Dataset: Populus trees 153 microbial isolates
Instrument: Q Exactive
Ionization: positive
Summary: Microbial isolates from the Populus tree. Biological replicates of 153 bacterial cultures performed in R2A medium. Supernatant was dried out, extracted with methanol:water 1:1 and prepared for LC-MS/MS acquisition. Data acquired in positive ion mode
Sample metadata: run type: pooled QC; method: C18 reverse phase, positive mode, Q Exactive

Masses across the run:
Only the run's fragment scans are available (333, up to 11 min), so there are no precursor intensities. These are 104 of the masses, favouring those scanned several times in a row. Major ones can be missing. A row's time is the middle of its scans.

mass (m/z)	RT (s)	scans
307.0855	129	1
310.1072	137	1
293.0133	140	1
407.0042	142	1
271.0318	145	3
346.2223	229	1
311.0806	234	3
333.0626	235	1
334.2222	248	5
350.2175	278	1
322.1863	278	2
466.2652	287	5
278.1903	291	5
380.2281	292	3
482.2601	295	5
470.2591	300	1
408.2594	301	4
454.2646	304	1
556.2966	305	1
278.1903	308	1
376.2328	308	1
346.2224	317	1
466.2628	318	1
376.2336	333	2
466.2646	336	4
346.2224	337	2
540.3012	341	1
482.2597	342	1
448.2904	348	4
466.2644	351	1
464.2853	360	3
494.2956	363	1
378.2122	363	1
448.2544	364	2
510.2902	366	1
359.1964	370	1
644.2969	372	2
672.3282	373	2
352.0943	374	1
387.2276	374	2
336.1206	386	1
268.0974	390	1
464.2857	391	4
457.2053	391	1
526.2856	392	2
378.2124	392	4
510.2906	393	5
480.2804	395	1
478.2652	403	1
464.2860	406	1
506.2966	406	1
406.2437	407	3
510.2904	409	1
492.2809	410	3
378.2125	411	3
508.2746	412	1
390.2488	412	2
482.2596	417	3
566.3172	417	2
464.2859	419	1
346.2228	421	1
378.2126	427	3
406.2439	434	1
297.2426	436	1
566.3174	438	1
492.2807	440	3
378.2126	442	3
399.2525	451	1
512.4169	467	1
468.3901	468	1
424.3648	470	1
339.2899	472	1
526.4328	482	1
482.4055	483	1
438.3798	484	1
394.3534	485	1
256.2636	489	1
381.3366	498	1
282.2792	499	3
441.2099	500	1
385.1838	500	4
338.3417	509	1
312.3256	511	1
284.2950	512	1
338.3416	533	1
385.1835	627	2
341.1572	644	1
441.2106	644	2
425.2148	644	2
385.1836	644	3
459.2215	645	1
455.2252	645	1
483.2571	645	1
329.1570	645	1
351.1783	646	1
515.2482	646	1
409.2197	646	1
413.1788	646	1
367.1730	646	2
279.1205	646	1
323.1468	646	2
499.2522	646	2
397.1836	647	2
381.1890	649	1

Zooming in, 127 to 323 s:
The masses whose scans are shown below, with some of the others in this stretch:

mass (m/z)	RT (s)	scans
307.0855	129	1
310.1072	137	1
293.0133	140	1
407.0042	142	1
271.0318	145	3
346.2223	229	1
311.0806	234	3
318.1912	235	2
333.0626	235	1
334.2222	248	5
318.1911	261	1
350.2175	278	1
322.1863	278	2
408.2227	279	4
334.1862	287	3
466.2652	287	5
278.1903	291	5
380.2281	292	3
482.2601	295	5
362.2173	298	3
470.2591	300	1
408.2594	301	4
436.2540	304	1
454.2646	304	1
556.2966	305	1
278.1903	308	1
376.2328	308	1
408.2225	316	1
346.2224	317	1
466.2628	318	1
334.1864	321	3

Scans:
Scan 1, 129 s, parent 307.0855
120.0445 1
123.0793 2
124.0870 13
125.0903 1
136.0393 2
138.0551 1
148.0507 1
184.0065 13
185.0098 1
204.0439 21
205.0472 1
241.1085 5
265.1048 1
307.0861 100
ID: [M+H]+ of C13H14N4O3S, probably Cc1cc(C)nc(NS(=O)(=O)c2ccc(NC=O)cc2)n1. Class: Benzene and substituted derivatives.
Peak formulas, by exact mass: 120.0445 = C7H6NO+ (*c1ccc(NC=O)cc1); 124.0870 = C6H10N3+ (*Nc1nc(C)cc(C)n1); 136.0393 = C7H6NO2+ (loss of C6H9N3OS); 148.0507 = C7H6N3O+ (loss of C6H9NO2S); 184.0065 = C7H6NO3S+ (*S(=O)(=O)c1ccc(NC=O)cc1); 204.0439 = C6H10N3O3S+ (loss of C7H5N); 241.1085 = C13H13N4O+ (loss of H2O2S); 307.0861 = precursor
Possible structures for C13H14N4O3S [M+H]+ (probability): Cc1cc(C)nc(NS(=O)(=O)c2ccc(NC=O)cc2)n1: 0.72; none of these: 0.28

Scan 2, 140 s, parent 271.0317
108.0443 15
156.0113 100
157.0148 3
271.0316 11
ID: [M+H]+ of C9H10N4O2S2: sulfamethizole, Cc1nnc(NS(=O)(=O)c2ccc(N)cc2)s1. Class: Benzene and substituted derivatives.
Peak formulas, by exact mass: 108.0443 = C6H6NO+ (loss of C3H5N3OS2); 156.0113 = C6H6NO2S+ (*S(=O)(=O)c1ccc(N)cc1); 271.0316 = precursor
Possible structures for C9H10N4O2S2 [M+H]+ (probability): sulfamethizole, Cc1nnc(NS(=O)(=O)c2ccc(N)cc2)s1: 0.93; none of these: 0.07

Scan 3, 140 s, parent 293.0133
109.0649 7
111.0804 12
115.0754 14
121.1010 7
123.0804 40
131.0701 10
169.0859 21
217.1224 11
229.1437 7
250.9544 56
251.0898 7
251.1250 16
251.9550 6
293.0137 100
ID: Appears at about the same time as scan 2, and together they fit one molecule, C9H10N4O2S2, as [M+H]+ there and [M+Na]+ here. The ion is then C9H10N4NaO2S2+.

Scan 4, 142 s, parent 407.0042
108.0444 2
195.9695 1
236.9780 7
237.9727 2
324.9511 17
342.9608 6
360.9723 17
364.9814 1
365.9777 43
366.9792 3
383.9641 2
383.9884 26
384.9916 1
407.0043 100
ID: Reads as inorganic or metal-containing ion.

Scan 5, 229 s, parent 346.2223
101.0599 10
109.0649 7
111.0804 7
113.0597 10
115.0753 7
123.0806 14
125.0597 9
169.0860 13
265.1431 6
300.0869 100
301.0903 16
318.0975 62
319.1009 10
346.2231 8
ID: Best ion formula, uncertain: C17H32NO6+. This spectrum alone may not be enough to confirm it. Much of the strong signal is not assigned to this ion.

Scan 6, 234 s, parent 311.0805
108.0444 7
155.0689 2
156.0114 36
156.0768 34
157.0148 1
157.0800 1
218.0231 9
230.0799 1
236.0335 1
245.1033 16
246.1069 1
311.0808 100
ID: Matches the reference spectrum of Sulfadimethoxine. Formula C12H14N4O4S, ion [M+H]+, structure COc1cc(NS(=O)(=O)c2ccc(N)cc2)nc(OC)n1. Belongs to Benzenoids > Benzene and substituted derivatives.
Peak formulas, by exact mass: 108.0444 = C6H6NO+; 156.0114 = C6H6NO2S+ (*S(=O)(=O)c1ccc(N)cc1); 156.0768 = C6H10N3O2+ (*Nc1cc(OC)nc(OC)n1); 218.0231 = C6H8N3O4S+ (*S(=O)(=O)Nc1cc(OC)nc(OC)n1); 245.1033 = C12H13N4O2+ (loss of H2O2S); 311.0808 = precursor

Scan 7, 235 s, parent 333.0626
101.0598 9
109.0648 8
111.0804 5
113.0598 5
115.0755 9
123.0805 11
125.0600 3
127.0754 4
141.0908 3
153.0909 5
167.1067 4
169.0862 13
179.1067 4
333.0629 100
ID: Appears at about the same time as scan 6, and the two masses fit one molecule, C12H14N4O4S, as [M+H]+ there and [M+Na]+ here. [M+Na]+ of C12H14N4O4S, probably Sulfadimethoxine, COc1cc(NS(=O)(=O)c2ccc(N)cc2)nc(OC)n1. Class: Benzene and substituted derivatives. Another ion of the same compound would help confirm this.
Peak formulas, by exact mass: 101.0598 = C5H9O2+; 109.0648 = C7H9O+; 111.0804 = C7H11O+; 113.0598 = C6H9O2+; 115.0755 = C6H11O2+; 333.0629 = precursor

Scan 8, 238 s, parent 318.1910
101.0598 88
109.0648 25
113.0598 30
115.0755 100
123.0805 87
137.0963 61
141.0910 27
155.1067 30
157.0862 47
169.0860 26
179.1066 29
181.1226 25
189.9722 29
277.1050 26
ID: Likely formula C15H24O6 ([M+NH4]+, ion C15H28NO6+).
Peak formulas, by exact mass: 101.0598 = C5H9O2+; 109.0648 = C7H9O+; 113.0598 = C6H9O2+; 115.0755 = C6H11O2+; 181.1226 = C11H17O2+ (loss of C4H11NO4)

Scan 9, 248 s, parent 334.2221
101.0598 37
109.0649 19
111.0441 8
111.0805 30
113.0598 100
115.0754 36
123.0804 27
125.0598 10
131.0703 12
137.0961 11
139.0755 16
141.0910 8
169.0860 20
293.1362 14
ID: Likely formula C16H28O6 ([M+NH4]+, ion C16H32NO6+).
Peak formulas, by exact mass: 101.0598 = C5H9O2+; 109.0649 = C7H9O+; 111.0441 = C6H7O2+; 111.0805 = C7H11O+; 113.0598 = C6H9O2+; 115.0754 = C6H11O2+

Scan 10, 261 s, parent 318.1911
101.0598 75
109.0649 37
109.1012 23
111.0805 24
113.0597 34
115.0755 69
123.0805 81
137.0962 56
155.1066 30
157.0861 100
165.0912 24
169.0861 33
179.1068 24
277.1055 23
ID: Likely formula C15H24O6 ([M+NH4]+, ion C15H28NO6+).
Peak formulas, by exact mass: 101.0598 = C5H9O2+; 109.0649 = C7H9O+; 109.1012 = C8H13+; 111.0805 = C7H11O+; 113.0597 = C6H9O2+; 115.0755 = C6H11O2+

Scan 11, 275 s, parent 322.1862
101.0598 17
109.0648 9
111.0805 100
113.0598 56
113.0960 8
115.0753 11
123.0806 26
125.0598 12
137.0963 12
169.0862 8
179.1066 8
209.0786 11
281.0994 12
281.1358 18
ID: Likely formula C14H24O7 ([M+NH4]+, ion C14H28NO7+).
Peak formulas, by exact mass: 101.0598 = C5H9O2+; 109.0648 = C7H9O+; 111.0805 = C7H11O+; 113.0598 = C6H9O2+; 113.0960 = C7H13O+; 115.0753 = C6H11O2+

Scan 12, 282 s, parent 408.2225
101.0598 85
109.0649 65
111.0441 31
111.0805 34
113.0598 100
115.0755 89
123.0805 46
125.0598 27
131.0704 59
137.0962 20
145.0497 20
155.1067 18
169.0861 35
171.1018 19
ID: Likely formula C18H30O9 ([M+NH4]+, ion C18H34NO9+).
Peak formulas, by exact mass: 101.0598 = C5H9O2+; 109.0649 = C7H9O+; 111.0441 = C6H7O2+; 111.0805 = C7H11O+; 113.0598 = C6H9O2+; 115.0755 = C6H11O2+; 145.0497 = C6H9O4+; 171.1018 = C9H15O3+

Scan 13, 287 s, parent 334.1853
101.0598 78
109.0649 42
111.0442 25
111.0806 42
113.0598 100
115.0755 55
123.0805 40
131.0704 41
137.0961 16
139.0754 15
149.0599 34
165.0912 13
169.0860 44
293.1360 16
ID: Likely formula C15H24O7 ([M+NH4]+, ion C15H28NO7+). This scan alone may not settle the call.
Peak formulas, by exact mass: 101.0598 = C5H9O2+; 109.0649 = C7H9O+; 111.0442 = C6H7O2+; 111.0806 = C7H11O+; 113.0598 = C6H9O2+; 115.0755 = C6H11O2+; 149.0599 = C9H9O2+

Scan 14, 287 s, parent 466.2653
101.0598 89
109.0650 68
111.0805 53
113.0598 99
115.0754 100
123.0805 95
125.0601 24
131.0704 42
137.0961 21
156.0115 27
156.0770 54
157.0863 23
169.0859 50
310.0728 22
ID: Likely formula C21H36O10 ([M+NH4]+, ion C21H40NO10+).
Peak formulas, by exact mass: 101.0598 = C5H9O2+; 109.0650 = C7H9O+; 111.0805 = C7H11O+; 113.0598 = C6H9O2+; 115.0754 = C6H11O2+

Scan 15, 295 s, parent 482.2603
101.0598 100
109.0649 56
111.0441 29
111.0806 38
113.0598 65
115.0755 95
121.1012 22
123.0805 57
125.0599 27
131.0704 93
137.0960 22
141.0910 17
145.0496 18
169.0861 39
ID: Candidate ion formulas, none certain: C21H40NO11+ 0.86. If right, neutral C21H36O11, [M+NH4]+. Assuming C21H40NO11+: assigned product ions: 145.0496 C6H9O4+, 115.0755 C6H11O2+, 113.0598 C6H9O2+, 111.0806 C7H11O+, 111.0441 C6H7O2+, 109.0649 C7H9O+, 101.0598 C5H9O2+. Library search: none.

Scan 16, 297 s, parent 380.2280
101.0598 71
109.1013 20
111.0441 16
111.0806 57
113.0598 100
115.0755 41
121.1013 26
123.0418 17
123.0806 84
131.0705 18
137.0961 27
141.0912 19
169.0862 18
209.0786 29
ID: Likely formula C17H30O8 ([M+NH4]+, ion C17H34NO8+).
Peak formulas, by exact mass: 101.0598 = C5H9O2+; 109.1013 = C8H13+; 111.0441 = C6H7O2+; 111.0806 = C7H11O+; 113.0598 = C6H9O2+; 115.0755 = C6H11O2+

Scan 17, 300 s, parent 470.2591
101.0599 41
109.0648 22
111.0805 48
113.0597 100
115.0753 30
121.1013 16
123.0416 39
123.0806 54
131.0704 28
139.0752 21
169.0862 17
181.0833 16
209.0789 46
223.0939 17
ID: Small ions: 115.0753 C6H11O2+, 113.0597 C6H9O2+, 111.0805 C7H11O+, 109.0648 C7H9O+, 101.0599 C5H9O2+. No formula scored well. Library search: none.

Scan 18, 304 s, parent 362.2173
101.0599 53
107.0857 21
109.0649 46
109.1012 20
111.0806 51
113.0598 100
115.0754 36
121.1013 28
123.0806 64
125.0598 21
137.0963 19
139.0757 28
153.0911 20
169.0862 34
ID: Likely formula C17H28O7 ([M+NH4]+, ion C17H32NO7+).
Peak formulas, by exact mass: 101.0599 = C5H9O2+; 107.0857 = C8H11+; 109.0649 = C7H9O+; 109.1012 = C8H13+; 111.0806 = C7H11O+; 113.0598 = C6H9O2+; 115.0754 = C6H11O2+

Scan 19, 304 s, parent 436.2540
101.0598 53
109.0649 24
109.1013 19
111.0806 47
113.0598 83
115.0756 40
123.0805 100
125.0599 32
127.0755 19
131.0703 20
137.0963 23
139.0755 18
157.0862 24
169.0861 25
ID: Likely formula C20H34O9 ([M+NH4]+, ion C20H38NO9+).
Peak formulas, by exact mass: 101.0598 = C5H9O2+; 109.0649 = C7H9O+; 109.1013 = C8H13+; 111.0806 = C7H11O+; 113.0598 = C6H9O2+; 115.0756 = C6H11O2+

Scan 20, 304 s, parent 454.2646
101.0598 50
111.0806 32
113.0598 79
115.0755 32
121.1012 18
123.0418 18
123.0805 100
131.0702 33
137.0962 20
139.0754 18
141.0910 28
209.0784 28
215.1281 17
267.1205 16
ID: Best ion formula, uncertain: C20H40NO10+. Another ion of the same compound would help confirm this.
Peak formulas, by exact mass: 101.0598 = C5H9O2+; 111.0806 = C7H11O+; 113.0598 = C6H9O2+; 115.0755 = C6H11O2+; 215.1281 = C11H19O4+

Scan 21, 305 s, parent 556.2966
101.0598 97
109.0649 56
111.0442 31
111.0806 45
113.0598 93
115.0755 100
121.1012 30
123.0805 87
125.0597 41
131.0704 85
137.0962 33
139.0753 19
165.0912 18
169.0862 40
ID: Candidate ion formulas, none certain: C24H46NO13+ 0.87. If right, neutral C24H42O13, [M+NH4]+. Assuming C24H46NO13+: peaks explained: 115.0755 C6H11O2+, 113.0598 C6H9O2+, 111.0806 C7H11O+, 111.0442 C6H7O2+, 109.0649 C7H9O+, 101.0598 C5H9O2+. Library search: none.

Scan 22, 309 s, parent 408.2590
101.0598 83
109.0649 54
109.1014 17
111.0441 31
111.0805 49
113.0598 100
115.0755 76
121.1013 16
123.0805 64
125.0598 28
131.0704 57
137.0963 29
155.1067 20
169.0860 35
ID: Likely formula C19H34O8 ([M+NH4]+, ion C19H38NO8+).
Peak formulas, by exact mass: 101.0598 = C5H9O2+; 109.0649 = C7H9O+; 109.1014 = C8H13+; 111.0441 = C6H7O2+; 111.0805 = C7H11O+; 113.0598 = C6H9O2+; 115.0755 = C6H11O2+

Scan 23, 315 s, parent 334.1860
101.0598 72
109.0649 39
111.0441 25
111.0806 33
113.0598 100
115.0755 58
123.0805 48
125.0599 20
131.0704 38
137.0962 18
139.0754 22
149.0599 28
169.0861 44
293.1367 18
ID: Likely formula C15H24O7 ([M+NH4]+, ion C15H28NO7+).
Peak formulas, by exact mass: 101.0598 = C5H9O2+; 109.0649 = C7H9O+; 111.0441 = C6H7O2+; 111.0806 = C7H11O+; 113.0598 = C6H9O2+; 115.0755 = C6H11O2+; 149.0599 = C9H9O2+

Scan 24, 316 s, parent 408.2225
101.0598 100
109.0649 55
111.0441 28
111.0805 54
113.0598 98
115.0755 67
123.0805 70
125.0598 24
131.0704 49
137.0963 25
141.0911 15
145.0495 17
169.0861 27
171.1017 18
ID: Likely formula C18H30O9 ([M+NH4]+, ion C18H34NO9+).
Peak formulas, by exact mass: 101.0598 = C5H9O2+; 109.0649 = C7H9O+; 111.0441 = C6H7O2+; 111.0805 = C7H11O+; 113.0598 = C6H9O2+; 115.0755 = C6H11O2+; 145.0495 = C6H9O4+; 171.1017 = C9H15O3+

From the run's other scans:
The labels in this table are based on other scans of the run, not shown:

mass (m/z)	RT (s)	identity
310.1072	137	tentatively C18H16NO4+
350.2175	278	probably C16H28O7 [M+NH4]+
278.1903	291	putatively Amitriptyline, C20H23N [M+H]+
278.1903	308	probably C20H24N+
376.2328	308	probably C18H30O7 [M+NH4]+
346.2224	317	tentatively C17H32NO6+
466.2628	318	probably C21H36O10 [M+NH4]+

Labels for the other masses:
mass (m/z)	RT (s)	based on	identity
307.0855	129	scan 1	likely Cc1cc(C)nc(NS(=O)(=O)c2ccc(NC=O)cc2)n1, C13H14N4O3S [M+H]+
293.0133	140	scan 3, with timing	probably [M+Na]+ of the molecule that gives 271.0318 (sulfamethizole), often an added standard
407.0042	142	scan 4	probably an inorganic or metal-containing ion
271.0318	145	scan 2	sulfamethizole, C9H10N4O2S2 [M+H]+, often an added standard
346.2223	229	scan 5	tentatively C17H32NO6+ (the spectrum may be mixed)
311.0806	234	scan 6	putatively Sulfadimethoxine, C12H14N4O4S [M+H]+, often an added standard
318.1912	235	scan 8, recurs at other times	probably C15H24O6 [M+NH4]+ (perhaps background, or a peak's tail)
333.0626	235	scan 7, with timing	probably [M+Na]+ of the molecule that gives 311.0806 (putatively Sulfadimethoxine), often an added standard
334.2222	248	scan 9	probably C16H28O6 [M+NH4]+
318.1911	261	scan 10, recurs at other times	probably C15H24O6 [M+NH4]+ (perhaps background, or a peak's tail)
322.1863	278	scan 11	probably C14H24O7 [M+NH4]+
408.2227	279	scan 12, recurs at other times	probably C18H30O9 [M+NH4]+ (perhaps background, or a peak's tail)
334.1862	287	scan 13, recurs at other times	probably C15H24O7 [M+NH4]+ (perhaps background, or a peak's tail)
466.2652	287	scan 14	probably C21H36O10 [M+NH4]+
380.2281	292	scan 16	probably C17H30O8 [M+NH4]+
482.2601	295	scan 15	unknown
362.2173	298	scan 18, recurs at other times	probably C17H28O7 [M+NH4]+ (perhaps background, or a peak's tail)
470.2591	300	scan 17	unknown
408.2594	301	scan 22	probably C19H34O8 [M+NH4]+
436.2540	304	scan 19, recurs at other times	probably C20H34O9 [M+NH4]+ (perhaps background, or a peak's tail)
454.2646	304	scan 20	tentatively C20H40NO10+
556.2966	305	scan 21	unknown
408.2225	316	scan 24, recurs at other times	probably C18H30O9 [M+NH4]+ (perhaps background, or a peak's tail)
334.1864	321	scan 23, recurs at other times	probably C15H24O7 [M+NH4]+ (perhaps background, or a peak's tail)

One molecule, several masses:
- At 145 s, 2 masses probably come from one molecule, sulfamethizole (C9H10N4O2S2), often an added standard: 271.0318 [M+H]+ and 293.0133 [M+Na]+.
- At 234 s, 2 masses probably come from one molecule, putatively Sulfadimethoxine (C12H14N4O4S), often an added standard: 311.0806 [M+H]+ and 333.0626 [M+Na]+.